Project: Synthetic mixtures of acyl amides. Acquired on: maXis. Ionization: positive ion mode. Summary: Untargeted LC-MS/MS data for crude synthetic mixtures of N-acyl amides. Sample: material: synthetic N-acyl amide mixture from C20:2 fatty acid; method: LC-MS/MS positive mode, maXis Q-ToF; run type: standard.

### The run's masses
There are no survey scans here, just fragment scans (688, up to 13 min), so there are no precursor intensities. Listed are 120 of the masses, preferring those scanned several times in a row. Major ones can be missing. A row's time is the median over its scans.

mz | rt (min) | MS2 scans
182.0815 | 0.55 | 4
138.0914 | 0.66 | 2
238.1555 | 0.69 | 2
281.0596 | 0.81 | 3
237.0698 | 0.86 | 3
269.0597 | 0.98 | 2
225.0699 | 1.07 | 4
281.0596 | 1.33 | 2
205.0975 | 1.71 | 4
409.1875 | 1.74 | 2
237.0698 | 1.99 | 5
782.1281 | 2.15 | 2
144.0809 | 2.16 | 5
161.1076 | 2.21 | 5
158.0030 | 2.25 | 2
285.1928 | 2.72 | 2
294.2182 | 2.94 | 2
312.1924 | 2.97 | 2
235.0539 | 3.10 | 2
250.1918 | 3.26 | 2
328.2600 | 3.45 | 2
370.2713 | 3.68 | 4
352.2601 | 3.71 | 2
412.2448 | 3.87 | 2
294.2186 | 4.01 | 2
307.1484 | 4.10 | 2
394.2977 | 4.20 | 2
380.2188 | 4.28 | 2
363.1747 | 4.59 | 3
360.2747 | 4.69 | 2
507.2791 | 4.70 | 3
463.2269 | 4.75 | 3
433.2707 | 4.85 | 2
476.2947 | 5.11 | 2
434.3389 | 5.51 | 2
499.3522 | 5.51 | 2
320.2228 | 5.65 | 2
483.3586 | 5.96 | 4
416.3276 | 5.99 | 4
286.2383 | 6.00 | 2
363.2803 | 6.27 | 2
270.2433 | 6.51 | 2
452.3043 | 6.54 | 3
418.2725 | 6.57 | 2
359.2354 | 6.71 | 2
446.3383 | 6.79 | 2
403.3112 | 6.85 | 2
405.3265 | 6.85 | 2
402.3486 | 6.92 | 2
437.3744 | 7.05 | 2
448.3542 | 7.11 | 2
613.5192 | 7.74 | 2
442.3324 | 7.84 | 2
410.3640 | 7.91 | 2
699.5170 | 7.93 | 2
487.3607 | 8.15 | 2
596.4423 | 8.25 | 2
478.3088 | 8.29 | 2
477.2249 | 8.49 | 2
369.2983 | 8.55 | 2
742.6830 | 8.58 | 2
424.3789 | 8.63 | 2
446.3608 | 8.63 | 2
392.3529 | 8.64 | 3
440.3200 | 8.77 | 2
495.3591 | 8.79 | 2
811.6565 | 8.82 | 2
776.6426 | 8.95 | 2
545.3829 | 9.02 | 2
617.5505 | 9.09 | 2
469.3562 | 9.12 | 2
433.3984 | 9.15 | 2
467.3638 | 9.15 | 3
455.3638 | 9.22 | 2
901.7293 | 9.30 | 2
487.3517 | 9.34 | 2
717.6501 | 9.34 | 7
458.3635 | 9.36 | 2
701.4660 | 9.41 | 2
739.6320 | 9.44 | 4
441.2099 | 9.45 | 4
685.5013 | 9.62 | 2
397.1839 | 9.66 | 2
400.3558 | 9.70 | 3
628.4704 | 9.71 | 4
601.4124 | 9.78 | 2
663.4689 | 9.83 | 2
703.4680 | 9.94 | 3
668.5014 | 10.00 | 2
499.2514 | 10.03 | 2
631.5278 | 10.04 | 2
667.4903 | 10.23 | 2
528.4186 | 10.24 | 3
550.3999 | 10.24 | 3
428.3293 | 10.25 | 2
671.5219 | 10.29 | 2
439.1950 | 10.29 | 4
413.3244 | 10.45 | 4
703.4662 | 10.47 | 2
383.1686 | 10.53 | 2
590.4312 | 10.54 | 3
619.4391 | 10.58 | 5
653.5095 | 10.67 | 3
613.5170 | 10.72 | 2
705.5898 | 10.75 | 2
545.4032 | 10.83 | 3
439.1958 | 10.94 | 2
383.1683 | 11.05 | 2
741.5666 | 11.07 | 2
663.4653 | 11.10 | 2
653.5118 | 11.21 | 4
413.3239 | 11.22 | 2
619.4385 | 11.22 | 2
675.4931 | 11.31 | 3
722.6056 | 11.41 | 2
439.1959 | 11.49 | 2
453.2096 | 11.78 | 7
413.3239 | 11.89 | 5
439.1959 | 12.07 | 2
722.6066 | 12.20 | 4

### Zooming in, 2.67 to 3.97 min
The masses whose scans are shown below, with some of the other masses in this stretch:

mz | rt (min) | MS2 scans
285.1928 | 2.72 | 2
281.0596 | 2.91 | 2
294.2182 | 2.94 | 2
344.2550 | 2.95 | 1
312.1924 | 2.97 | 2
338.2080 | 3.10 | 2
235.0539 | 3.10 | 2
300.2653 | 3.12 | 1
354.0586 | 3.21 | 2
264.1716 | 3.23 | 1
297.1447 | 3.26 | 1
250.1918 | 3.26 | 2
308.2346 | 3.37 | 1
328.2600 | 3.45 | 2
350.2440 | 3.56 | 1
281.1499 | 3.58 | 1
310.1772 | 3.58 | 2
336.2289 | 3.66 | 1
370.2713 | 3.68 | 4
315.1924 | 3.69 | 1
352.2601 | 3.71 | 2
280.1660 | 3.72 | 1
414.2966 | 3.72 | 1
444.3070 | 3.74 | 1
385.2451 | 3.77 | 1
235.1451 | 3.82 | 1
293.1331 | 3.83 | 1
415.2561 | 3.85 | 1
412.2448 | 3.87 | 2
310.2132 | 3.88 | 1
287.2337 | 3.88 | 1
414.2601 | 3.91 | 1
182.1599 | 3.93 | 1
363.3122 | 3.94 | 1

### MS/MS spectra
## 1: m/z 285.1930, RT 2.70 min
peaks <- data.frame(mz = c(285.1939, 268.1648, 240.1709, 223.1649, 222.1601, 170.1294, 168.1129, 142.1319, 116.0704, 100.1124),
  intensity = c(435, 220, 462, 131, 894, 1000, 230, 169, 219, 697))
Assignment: Likely formula C13H24N4O3 ([M+H]+, ion C13H25N4O3+). Likely class: Carboxylic acids and derivatives.
Fragment ions:
- m/z 100.1124 C6H14N+
- m/z 116.0704 C5H10NO2+
- m/z 168.1129 C8H14N3O+
- m/z 170.1294 C8H16N3O+
- m/z 222.1601 C12H20N3O+ (loss of CH5NO2)
- m/z 240.1709 C12H22N3O2+ (loss of CH3NO)
- m/z 268.1648 C13H22N3O3+ (loss of NH3)
- m/z 285.1939 C13H25N4O3+ precursor

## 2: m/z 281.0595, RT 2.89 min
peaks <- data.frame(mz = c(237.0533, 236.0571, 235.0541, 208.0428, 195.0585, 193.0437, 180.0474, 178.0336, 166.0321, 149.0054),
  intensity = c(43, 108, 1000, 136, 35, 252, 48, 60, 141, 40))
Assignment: Likely formula C12H12N2O4S ([M+H]+, ion C12H13N2O4S+).
Fragment ions:
- m/z 149.0054 C8H5OS+
- m/z 166.0321 C8H8NOS+
- m/z 180.0474 C9H10NOS+
- m/z 193.0437 C9H9N2OS+ (loss of C3H4O3)
- m/z 208.0428 C10H10NO2S+ (loss of C2H3NO2)
- m/z 235.0541 C11H11N2O2S+ (loss of CH2O2)

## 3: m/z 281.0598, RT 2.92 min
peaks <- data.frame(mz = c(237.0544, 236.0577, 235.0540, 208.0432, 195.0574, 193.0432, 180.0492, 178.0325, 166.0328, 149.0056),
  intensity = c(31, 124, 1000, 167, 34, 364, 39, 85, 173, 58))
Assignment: Likely formula C12H12N2O4S ([M+H]+, ion C12H13N2O4S+).
Fragment ions:
- m/z 149.0056 C8H5OS+
- m/z 166.0328 C8H8NOS+
- m/z 178.0325 C9H8NOS+
- m/z 193.0432 C9H9N2OS+ (loss of C3H4O3)
- m/z 208.0432 C10H10NO2S+ (loss of C2H3NO2)
- m/z 235.0540 C11H11N2O2S+ (loss of CH2O2)

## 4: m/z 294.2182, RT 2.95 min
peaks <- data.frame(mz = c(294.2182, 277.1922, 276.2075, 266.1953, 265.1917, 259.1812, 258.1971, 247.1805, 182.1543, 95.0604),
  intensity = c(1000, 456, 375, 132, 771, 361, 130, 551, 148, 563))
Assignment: Likely formula C16H27N3O2 ([M+H]+, ion C16H28N3O2+).
Candidates for C16H27N3O2 [M+H]+, with the chance of each:
- O=C(O)CCCCCCCCCC1NCCc2[nH]cnc21 (in silico): 0.19
- something else: 0.81
Fragment ions:
- m/z 95.0604 C5H7N2+
- m/z 182.1543 C11H20NO+
- m/z 247.1805 C15H23N2O+ (loss of CH5NO)
- m/z 258.1971 C16H24N3+ (loss of 2 H2O)
- m/z 259.1812 C16H23N2O+ (loss of H2O + NH3)
- m/z 265.1917 C15H25N2O2+ (loss of CH3N)
- m/z 276.2075 C16H26N3O+ (loss of H2O)
- m/z 277.1922 C16H25N2O2+ (loss of NH3)
- m/z 294.2182 C16H28N3O2+ precursor

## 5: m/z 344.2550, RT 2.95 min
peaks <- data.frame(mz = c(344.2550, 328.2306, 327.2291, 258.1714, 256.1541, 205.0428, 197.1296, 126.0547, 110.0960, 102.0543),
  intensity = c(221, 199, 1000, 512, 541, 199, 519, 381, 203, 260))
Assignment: Best ion formula, uncertain: C17H34N3O4+.
Fragment ions:
- m/z 102.0543 C4H8NO2+
- m/z 110.0960 C7H12N+
- m/z 126.0547 C6H8NO2+
- m/z 256.1541 C13H22NO4+ (loss of C4H12N2)
- m/z 327.2291 C17H31N2O4+ (loss of NH3)
- m/z 344.2550 C17H34N3O4+ precursor

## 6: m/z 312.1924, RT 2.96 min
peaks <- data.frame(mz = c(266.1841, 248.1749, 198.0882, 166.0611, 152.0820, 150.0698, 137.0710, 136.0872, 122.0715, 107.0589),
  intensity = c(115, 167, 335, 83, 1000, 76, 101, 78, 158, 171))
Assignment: Likely formula C15H25N3O4 ([M+H]+, ion C15H26N3O4+). A better scan would help confirm this.
Fragment ions:
- m/z 122.0715 C6H8N3+
- m/z 136.0872 C7H10N3+
- m/z 137.0710 C7H9N2O+
- m/z 152.0820 C7H10N3O+
- m/z 166.0611 C7H8N3O2+
- m/z 198.0882 C8H12N3O3+
- m/z 248.1749 C14H22N3O+ (loss of CH2O2 + H2O)

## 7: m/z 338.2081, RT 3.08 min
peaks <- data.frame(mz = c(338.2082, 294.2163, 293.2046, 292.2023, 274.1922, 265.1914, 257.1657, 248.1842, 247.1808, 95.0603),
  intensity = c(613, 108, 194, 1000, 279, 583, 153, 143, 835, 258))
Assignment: Formula only (level 4): C17H27N3O4, [M+H]+.
Fragment ions:
- m/z 95.0603 C5H7N2+
- m/z 247.1808 C15H23N2O+ (loss of C2H5NO3)
- m/z 257.1657 C16H21N2O+
- m/z 265.1914 C15H25N2O2+ (loss of C2H3NO2)
- m/z 274.1922 C16H24N3O+ (loss of CH2O2 + H2O)
- m/z 292.2023 C16H26N3O2+ (loss of CH2O2)
- m/z 338.2082 C17H28N3O4+ precursor

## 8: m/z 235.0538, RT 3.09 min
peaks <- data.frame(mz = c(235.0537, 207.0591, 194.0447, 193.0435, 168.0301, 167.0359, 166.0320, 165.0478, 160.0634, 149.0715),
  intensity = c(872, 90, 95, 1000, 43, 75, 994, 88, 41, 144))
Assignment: The ion is C11H11N2O2S+.
Fragment ions:
- m/z 149.0715 C8H9N2O+ (loss of C3H2OS)
- m/z 165.0478 C8H9N2S+ (loss of C3H2O2)
- m/z 166.0320 C8H8NOS+ (loss of C3H3NO)
- m/z 193.0435 C9H9N2OS+ (loss of C2H2O)
- m/z 207.0591 C10H11N2OS+ (loss of CO)
- m/z 235.0537 C11H11N2O2S+ precursor

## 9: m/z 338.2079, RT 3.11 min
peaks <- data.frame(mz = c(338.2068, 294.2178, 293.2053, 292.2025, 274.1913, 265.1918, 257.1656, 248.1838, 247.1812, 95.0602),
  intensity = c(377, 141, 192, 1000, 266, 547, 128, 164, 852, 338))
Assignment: Level 4: C17H27N3O4 | [M+H]+.
Fragment ions:
- m/z 95.0602 C5H7N2+
- m/z 247.1812 C15H23N2O+ (loss of C2H5NO3)
- m/z 257.1656 C16H21N2O+
- m/z 265.1918 C15H25N2O2+ (loss of C2H3NO2)
- m/z 274.1913 C16H24N3O+ (loss of CH2O2 + H2O)
- m/z 292.2025 C16H26N3O2+ (loss of CH2O2)
- m/z 294.2178 C16H28N3O2+ (loss of CO2)
- m/z 338.2068 C17H28N3O4+ precursor

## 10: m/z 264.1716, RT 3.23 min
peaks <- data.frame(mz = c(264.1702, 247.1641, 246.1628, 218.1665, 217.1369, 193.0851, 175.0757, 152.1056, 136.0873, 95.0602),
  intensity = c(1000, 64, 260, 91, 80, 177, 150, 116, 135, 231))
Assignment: Losses from the precursor: CH2O2 to 218.1665. By mass alone: 136.0873 C7H10N3+, 95.0602 C5H7N2+.

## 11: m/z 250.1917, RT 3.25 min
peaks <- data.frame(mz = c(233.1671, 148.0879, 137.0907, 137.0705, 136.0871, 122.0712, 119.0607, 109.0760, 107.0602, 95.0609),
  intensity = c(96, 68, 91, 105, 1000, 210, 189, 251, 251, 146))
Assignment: Likely formula C14H23N3O ([M+H]+, ion C14H24N3O+).
Fragment ions:
- m/z 95.0609 C5H7N2+
- m/z 107.0602 C6H7N2+
- m/z 109.0760 C6H9N2+
- m/z 119.0607 C7H7N2+
- m/z 122.0712 C6H8N3+
- m/z 136.0871 C7H10N3+
- m/z 137.0705 C7H9N2O+
- m/z 148.0879 C8H10N3+

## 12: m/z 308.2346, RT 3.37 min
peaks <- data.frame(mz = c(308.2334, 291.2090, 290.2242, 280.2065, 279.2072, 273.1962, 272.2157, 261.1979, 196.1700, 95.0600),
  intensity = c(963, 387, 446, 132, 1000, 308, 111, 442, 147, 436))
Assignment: Losses from the precursor: H2O to 290.2242, H2O + NH3 to 273.1962. By mass alone: 95.0600 C5H7N2+.

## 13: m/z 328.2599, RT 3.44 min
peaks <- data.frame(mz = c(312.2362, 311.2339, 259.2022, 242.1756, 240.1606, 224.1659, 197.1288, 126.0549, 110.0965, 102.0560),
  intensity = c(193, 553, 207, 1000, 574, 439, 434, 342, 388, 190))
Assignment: Best ion formula, uncertain: C17H34N3O3+.
Fragment ions:
- m/z 102.0560 C4H8NO2+
- m/z 110.0965 C7H12N+
- m/z 126.0549 C6H8NO2+
- m/z 197.1288 C10H17N2O2+
- m/z 240.1606 C13H22NO3+ (loss of C4H12N2)
- m/z 242.1756 C13H24NO3+ (loss of C4H10N2)
- m/z 259.2022 C13H27N2O3+ (loss of C4H7N)
- m/z 311.2339 C17H31N2O3+ (loss of NH3)

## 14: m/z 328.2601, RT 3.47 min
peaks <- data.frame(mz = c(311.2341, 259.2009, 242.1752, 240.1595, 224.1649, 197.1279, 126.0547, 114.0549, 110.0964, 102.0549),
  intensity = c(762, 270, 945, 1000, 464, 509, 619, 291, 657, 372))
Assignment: Best ion formula, uncertain: C17H34N3O3+.
Fragment ions:
- m/z 102.0549 C4H8NO2+
- m/z 110.0964 C7H12N+
- m/z 114.0549 C5H8NO2+
- m/z 126.0547 C6H8NO2+
- m/z 197.1279 C10H17N2O2+
- m/z 224.1649 C13H22NO2+
- m/z 240.1595 C13H22NO3+ (loss of C4H12N2)
- m/z 242.1752 C13H24NO3+ (loss of C4H10N2)
- m/z 259.2009 C13H27N2O3+ (loss of C4H7N)
- m/z 311.2341 C17H31N2O3+ (loss of NH3)

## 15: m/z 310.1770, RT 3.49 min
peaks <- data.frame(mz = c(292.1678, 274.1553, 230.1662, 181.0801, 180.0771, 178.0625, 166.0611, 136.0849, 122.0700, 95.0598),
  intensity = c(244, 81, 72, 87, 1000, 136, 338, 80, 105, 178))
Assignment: Best ion formula, uncertain: C15H24N3O4+.
Fragment ions:
- m/z 95.0598 C5H7N2+
- m/z 166.0611 C7H8N3O2+
- m/z 178.0625 C10H10O3+•
- m/z 180.0771 C8H10N3O2+
- m/z 230.1662 C14H20N3+ (loss of CH4O4)
- m/z 274.1553 C15H20N3O2+ (loss of 2 H2O)

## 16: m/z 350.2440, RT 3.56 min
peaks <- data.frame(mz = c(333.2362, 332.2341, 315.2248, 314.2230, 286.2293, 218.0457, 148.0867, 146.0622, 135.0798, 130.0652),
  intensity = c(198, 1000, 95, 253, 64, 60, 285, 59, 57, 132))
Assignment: Best ion formula, uncertain: C19H32N3O3+.
Fragment ions:
- m/z 130.0652 C9H8N+
- m/z 135.0798 C9H11O+
- m/z 148.0867 C8H10N3+
- m/z 314.2230 C19H28N3O+ (loss of 2 H2O)
- m/z 332.2341 C19H30N3O2+ (loss of H2O)

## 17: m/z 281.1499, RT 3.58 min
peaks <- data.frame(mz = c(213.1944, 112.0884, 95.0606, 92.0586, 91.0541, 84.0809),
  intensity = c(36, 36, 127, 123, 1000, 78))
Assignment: Best ion formula, uncertain: C14H21N2O4+. A better scan would help confirm this.
Fragment ions:
- m/z 84.0809 C5H10N+
- m/z 91.0541 C7H7+
- m/z 95.0606 C5H7N2+

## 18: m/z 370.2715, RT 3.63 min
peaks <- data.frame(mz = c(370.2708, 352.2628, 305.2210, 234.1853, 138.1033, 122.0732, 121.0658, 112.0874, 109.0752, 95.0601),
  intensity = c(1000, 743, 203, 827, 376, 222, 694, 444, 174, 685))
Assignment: By mass alone: 112.0874 C5H10N3+, 95.0601 C5H7N2+.

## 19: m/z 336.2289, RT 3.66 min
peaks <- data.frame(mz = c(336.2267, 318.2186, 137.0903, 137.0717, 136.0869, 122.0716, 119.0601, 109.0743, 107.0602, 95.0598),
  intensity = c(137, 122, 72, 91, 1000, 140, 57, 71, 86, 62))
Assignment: Likely formula C18H29N3O3 ([M+H]+, ion C18H30N3O3+).
Fragment ions:
- m/z 95.0598 C5H7N2+
- m/z 107.0602 C6H7N2+
- m/z 119.0601 C7H7N2+
- m/z 122.0716 C6H8N3+
- m/z 136.0869 C7H10N3+
- m/z 137.0717 C7H9N2O+
- m/z 318.2186 C18H28N3O2+ (loss of H2O)
- m/z 336.2267 C18H30N3O3+ precursor

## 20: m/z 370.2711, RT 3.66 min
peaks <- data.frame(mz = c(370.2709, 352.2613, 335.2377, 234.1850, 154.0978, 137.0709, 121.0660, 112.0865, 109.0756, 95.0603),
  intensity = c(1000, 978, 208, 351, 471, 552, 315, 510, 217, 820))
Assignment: Best ion formula, uncertain: C19H36N3O4+. Another ion of the same compound would help confirm this.
Fragment ions:
- m/z 95.0603 C5H7N2+
- m/z 109.0756 C6H9N2+
- m/z 112.0865 C5H10N3+
- m/z 137.0709 C7H9N2O+
- m/z 154.0978 C7H12N3O+
- m/z 234.1850 C15H24NO+
- m/z 370.2709 C19H36N3O4+ precursor

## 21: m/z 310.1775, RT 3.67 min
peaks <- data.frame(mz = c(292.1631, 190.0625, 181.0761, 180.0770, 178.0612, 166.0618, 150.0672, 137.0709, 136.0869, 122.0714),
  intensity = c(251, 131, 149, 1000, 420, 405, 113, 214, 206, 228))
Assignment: Best ion formula, uncertain: C15H24N3O4+.
Fragment ions:
- m/z 122.0714 C6H8N3+
- m/z 136.0869 C7H10N3+
- m/z 137.0709 C7H9N2O+
- m/z 150.0672 C7H8N3O+
- m/z 166.0618 C7H8N3O2+
- m/z 178.0612 C8H8N3O2+
- m/z 180.0770 C8H10N3O2+
- m/z 181.0761 C12H9N2+
- m/z 190.0625 C11H10O3+•

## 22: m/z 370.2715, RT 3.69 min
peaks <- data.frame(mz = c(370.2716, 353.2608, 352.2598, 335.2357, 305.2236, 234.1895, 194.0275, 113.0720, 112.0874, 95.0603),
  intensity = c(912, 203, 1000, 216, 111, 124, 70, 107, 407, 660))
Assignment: Losses from the precursor: H2O to 352.2598. By mass alone: 112.0874 C5H10N3+, 95.0603 C5H7N2+. Tentative formulas, best first: C19H36N3O4+, score 0.18.

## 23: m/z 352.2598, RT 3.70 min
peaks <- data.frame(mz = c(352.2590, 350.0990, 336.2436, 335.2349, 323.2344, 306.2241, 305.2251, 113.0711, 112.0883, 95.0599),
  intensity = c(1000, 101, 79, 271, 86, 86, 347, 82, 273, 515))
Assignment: By mass alone: 113.0711 C5H9N2O+, 95.0599 C5H7N2+.

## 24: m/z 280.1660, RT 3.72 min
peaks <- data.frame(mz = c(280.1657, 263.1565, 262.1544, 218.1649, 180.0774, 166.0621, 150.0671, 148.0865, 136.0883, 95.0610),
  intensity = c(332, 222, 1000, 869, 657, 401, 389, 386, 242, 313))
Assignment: Likely formula C14H21N3O3 ([M+H]+, ion C14H22N3O3+).
Fragment ions:
- m/z 95.0610 C5H7N2+
- m/z 136.0883 C9H12O+•
- m/z 148.0865 C8H10N3+
- m/z 150.0671 C7H8N3O+
- m/z 166.0621 C7H8N3O2+
- m/z 180.0774 C8H10N3O2+
- m/z 218.1649 C13H20N3+ (loss of CH2O3)
- m/z 262.1544 C14H20N3O2+ (loss of H2O)
- m/z 280.1657 C14H22N3O3+ precursor

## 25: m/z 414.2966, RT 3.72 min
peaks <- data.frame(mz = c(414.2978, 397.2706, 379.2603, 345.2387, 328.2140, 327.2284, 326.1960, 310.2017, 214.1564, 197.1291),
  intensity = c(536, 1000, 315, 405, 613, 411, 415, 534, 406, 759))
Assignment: Best ion formula, uncertain: C21H40N3O5+.
Fragment ions:
- m/z 197.1291 C10H17N2O2+
- m/z 310.2017 C17H28NO4+
- m/z 326.1960 C17H28NO5+ (loss of C4H12N2)
- m/z 327.2284 C17H31N2O4+ (loss of C4H9NO)
- m/z 328.2140 C20H28N2O2+•
- m/z 345.2387 C17H33N2O5+ (loss of C4H7N)
- m/z 379.2603 C21H35N2O4+ (loss of H2O + NH3)
- m/z 397.2706 C21H37N2O5+ (loss of NH3)
- m/z 414.2978 C21H40N3O5+ precursor

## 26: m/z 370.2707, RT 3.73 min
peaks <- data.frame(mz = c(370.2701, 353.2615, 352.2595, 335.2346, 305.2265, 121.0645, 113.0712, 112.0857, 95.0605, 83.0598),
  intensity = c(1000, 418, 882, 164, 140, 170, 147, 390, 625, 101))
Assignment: The ion is C19H36N3O4+. Another ion of the same compound would help confirm this.
Fragment ions:
- m/z 83.0598 C4H7N2+
- m/z 95.0605 C5H7N2+
- m/z 113.0712 C5H9N2O+
- m/z 121.0645 C8H9O+
- m/z 352.2595 C19H34N3O3+ (loss of H2O)
- m/z 370.2701 C19H36N3O4+ precursor

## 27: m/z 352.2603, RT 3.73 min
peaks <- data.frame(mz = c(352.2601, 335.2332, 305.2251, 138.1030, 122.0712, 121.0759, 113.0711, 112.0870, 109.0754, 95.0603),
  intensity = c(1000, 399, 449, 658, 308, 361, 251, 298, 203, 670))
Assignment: Likely formula C19H33N3O3 ([M+H]+, ion C19H34N3O3+).
Candidates for C19H33N3O3 [M+H]+, with the chance of each:
- O=C(O)CCCCCCCCCCCCC(=O)NCCc1cnc[nH]1 (in silico): 0.14
- His-C13:0, CCCCCCCCCCCCC(=O)NC(Cc1ncc[nH]1)C(=O)O: 0.03
- something else: 0.83
Fragment ions:
- m/z 95.0603 C5H7N2+
- m/z 109.0754 C6H9N2+
- m/z 112.0870 C5H10N3+
- m/z 113.0711 C5H9N2O+
- m/z 121.0759 C7H9N2+
- m/z 122.0712 C6H8N3+
- m/z 138.1030 C7H12N3+
- m/z 335.2332 C19H31N2O3+ (loss of NH3)
- m/z 352.2601 C19H34N3O3+ precursor

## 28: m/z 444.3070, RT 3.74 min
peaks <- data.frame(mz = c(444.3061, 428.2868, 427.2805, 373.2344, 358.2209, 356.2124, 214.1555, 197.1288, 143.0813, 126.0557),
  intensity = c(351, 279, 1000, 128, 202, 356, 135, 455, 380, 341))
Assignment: Losses from the precursor: NH3 to 427.2805. Tentative formulas, best first: C22H42N3O6+, score 0.89. If right, neutral C22H41N3O6, [M+H]+. If C22H42N3O6+: fragment formulas: 427.2805 C22H39N2O6+, 373.2344 C18H33N2O6+, 214.1555 C10H20N3O2+, 197.1288 C10H17N2O2+, 143.0813 C6H11N2O2+, 126.0557 C6H8NO2+.

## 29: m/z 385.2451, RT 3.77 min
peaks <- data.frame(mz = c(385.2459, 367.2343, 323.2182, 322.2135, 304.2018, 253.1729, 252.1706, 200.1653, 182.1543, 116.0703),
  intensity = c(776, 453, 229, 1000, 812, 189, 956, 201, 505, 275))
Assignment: Best ion formula, uncertain: C18H33N4O5+.
Fragment ions:
- m/z 116.0703 C5H10NO2+
- m/z 182.1543 C11H20NO+
- m/z 200.1653 C11H22NO2+
- m/z 252.1706 C13H22N3O2+
- m/z 304.2018 C17H26N3O2+
- m/z 322.2135 C17H28N3O3+ (loss of CH5NO2)
- m/z 367.2343 C18H31N4O4+ (loss of H2O)
- m/z 385.2459 C18H33N4O5+ precursor

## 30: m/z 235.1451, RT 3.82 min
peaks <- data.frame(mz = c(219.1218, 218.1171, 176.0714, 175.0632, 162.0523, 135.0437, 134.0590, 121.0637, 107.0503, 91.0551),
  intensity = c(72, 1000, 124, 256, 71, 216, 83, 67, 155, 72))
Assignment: Losses from the precursor: C3H9N to 176.0714. Tentative formulas, best first: C13H19N2O2+, score 0.89. If right, neutral C13H18N2O2, [M+H]+. If C13H19N2O2+: assigned product ions: 218.1171 C13H16NO2+, 176.0714 C10H10NO2+, 135.0437 C8H7O2+, 91.0551 C7H7+.

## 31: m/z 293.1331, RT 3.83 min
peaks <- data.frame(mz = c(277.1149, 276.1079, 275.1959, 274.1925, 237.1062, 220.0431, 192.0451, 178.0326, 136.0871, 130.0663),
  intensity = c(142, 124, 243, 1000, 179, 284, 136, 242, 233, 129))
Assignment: By mass alone: 136.0871 C7H10N3+.

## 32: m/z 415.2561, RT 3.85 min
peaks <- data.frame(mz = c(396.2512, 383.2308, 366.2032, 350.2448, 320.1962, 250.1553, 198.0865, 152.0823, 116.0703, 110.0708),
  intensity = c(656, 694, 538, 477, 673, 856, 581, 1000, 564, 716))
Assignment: By mass alone: 152.0823 C7H10N3O+, 116.0703 C5H10NO2+, 110.0708 C5H8N3+. Possible markers: 110.0708 (histidine immonium).

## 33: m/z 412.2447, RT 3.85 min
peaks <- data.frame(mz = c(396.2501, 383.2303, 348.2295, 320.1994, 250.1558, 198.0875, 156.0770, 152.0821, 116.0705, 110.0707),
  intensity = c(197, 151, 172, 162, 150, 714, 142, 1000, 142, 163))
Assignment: Best ion formula, uncertain: C20H34N3O6+.
Fragment ions:
- m/z 110.0707 C5H8N3+
- m/z 116.0705 C5H10NO2+
- m/z 152.0821 C7H10N3O+
- m/z 156.0770 C6H10N3O2+
- m/z 198.0875 C8H12N3O3+
- m/z 250.1558 C13H20N3O2+
- m/z 320.1994 C19H28O4+•
- m/z 348.2295 C19H30N3O3+ (loss of CH2O2 + H2O)

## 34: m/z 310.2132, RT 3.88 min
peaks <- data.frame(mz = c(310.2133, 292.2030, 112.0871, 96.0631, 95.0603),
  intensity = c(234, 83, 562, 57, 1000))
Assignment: Likely formula C16H27N3O3 ([M+H]+, ion C16H28N3O3+). Likely class: Fatty Acyls.
Candidates for C16H27N3O3 [M+H]+, with the chance of each:
- O=C(O)CCCCCCCCCC(=O)NCCc1cnc[nH]1 (in silico): 0.19
- something else: 0.81
Fragment ions:
- m/z 95.0603 C5H7N2+
- m/z 112.0871 C5H10N3+
- m/z 292.2030 C16H26N3O2+ (loss of H2O)
- m/z 310.2133 C16H28N3O3+ precursor

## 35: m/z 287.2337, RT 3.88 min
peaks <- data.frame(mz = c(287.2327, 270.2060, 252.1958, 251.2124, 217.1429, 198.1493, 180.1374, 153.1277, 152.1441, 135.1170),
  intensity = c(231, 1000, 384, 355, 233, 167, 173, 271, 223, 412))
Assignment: Likely formula C15H30N2O3 ([M+H]+, ion C15H31N2O3+). Likely class: Fatty Acyls.
Candidates for C15H30N2O3 [M+H]+, with the chance of each:
- NCCCCNC(=O)CCCCCCCCCC(=O)O (in silico): 0.19
- something else: 0.81
Fragment ions:
- m/z 135.1170 C10H15+
- m/z 152.1441 C10H18N+
- m/z 153.1277 C10H17O+
- m/z 198.1493 C11H20NO2+ (loss of C4H11NO)
- m/z 251.2124 C15H27N2O+ (loss of 2 H2O)
- m/z 252.1958 C15H26NO2+ (loss of H2O + NH3)
- m/z 270.2060 C15H28NO3+ (loss of NH3)
- m/z 287.2327 C15H31N2O3+ precursor

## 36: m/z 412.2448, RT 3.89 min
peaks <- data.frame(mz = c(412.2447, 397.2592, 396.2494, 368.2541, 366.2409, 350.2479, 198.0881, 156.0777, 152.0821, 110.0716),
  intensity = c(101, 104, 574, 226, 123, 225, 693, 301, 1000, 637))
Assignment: Best ion formula, uncertain: C20H34N3O6+.
Fragment ions:
- m/z 110.0716 C5H8N3+
- m/z 152.0821 C7H10N3O+
- m/z 156.0777 C6H10N3O2+
- m/z 198.0881 C8H12N3O3+
- m/z 368.2541 C19H34N3O4+ (loss of CO2)
- m/z 412.2447 C20H34N3O6+ precursor

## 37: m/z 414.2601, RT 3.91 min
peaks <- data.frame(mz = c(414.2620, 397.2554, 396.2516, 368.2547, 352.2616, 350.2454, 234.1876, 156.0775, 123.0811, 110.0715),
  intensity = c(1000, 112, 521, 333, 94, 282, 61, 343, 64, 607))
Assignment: Best ion formula, uncertain: C20H36N3O6+.
Fragment ions:
- m/z 110.0715 C5H8N3+
- m/z 123.0811 C8H11O+
- m/z 156.0775 C6H10N3O2+
- m/z 368.2547 C19H34N3O4+ (loss of CH2O2)
- m/z 414.2620 C20H36N3O6+ precursor

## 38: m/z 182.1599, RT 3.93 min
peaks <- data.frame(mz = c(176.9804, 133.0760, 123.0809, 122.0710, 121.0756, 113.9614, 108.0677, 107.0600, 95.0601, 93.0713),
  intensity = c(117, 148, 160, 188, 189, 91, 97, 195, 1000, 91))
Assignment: Unknown.

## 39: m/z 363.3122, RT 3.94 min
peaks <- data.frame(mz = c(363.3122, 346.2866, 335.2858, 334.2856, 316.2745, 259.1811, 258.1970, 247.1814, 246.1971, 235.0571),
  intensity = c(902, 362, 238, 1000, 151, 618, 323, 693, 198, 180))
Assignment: Likely formula C21H38N4O ([M+H]+, ion C21H39N4O+).
Fragment ions:
- m/z 246.1971 C15H24N3+
- m/z 247.1814 C15H23N2O+
- m/z 316.2745 C20H34N3+ (loss of CH5NO)
- m/z 334.2856 C20H36N3O+ (loss of CH3N)
- m/z 346.2866 C21H36N3O+ (loss of NH3)
- m/z 363.3122 C21H39N4O+ precursor

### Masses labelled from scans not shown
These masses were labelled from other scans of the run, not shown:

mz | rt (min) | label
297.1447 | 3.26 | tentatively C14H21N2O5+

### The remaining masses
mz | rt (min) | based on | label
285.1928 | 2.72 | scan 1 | probably C13H24N4O3 [M+H]+
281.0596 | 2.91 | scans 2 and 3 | probably C12H12N2O4S [M+H]+
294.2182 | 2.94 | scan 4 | probably C16H27N3O2 [M+H]+
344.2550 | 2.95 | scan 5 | tentatively C17H34N3O4+
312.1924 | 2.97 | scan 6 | probably C15H25N3O4 [M+H]+
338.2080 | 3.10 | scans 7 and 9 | probably C17H27N3O4 [M+H]+
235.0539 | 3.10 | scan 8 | C11H11N2O2S+
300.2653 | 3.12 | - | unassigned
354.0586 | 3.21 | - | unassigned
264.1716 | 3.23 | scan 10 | unassigned
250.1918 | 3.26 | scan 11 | probably C14H23N3O [M+H]+
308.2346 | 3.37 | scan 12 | unassigned
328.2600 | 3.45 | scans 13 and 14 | tentatively C17H34N3O3+
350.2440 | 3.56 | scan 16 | tentatively C19H32N3O3+
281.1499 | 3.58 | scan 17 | tentatively C14H21N2O4+
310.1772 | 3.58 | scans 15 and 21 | tentatively C15H24N3O4+
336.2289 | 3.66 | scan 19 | probably C18H29N3O3 [M+H]+
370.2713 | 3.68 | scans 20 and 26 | tentatively C19H36N3O4+
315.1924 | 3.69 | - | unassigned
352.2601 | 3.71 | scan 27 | probably C19H33N3O3 [M+H]+
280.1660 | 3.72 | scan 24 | probably C14H21N3O3 [M+H]+
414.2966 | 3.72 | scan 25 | tentatively C21H40N3O5+
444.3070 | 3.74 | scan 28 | unassigned
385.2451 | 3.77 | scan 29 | tentatively C18H33N4O5+
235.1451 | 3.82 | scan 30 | unassigned
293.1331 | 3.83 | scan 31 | unassigned
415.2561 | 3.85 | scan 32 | unassigned
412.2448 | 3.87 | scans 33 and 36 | tentatively C20H34N3O6+
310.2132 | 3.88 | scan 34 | probably C16H27N3O3 [M+H]+
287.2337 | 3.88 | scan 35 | probably C15H30N2O3 [M+H]+
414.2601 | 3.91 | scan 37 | tentatively C20H36N3O6+
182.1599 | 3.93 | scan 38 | unassigned
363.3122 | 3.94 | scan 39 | probably C21H38N4O [M+H]+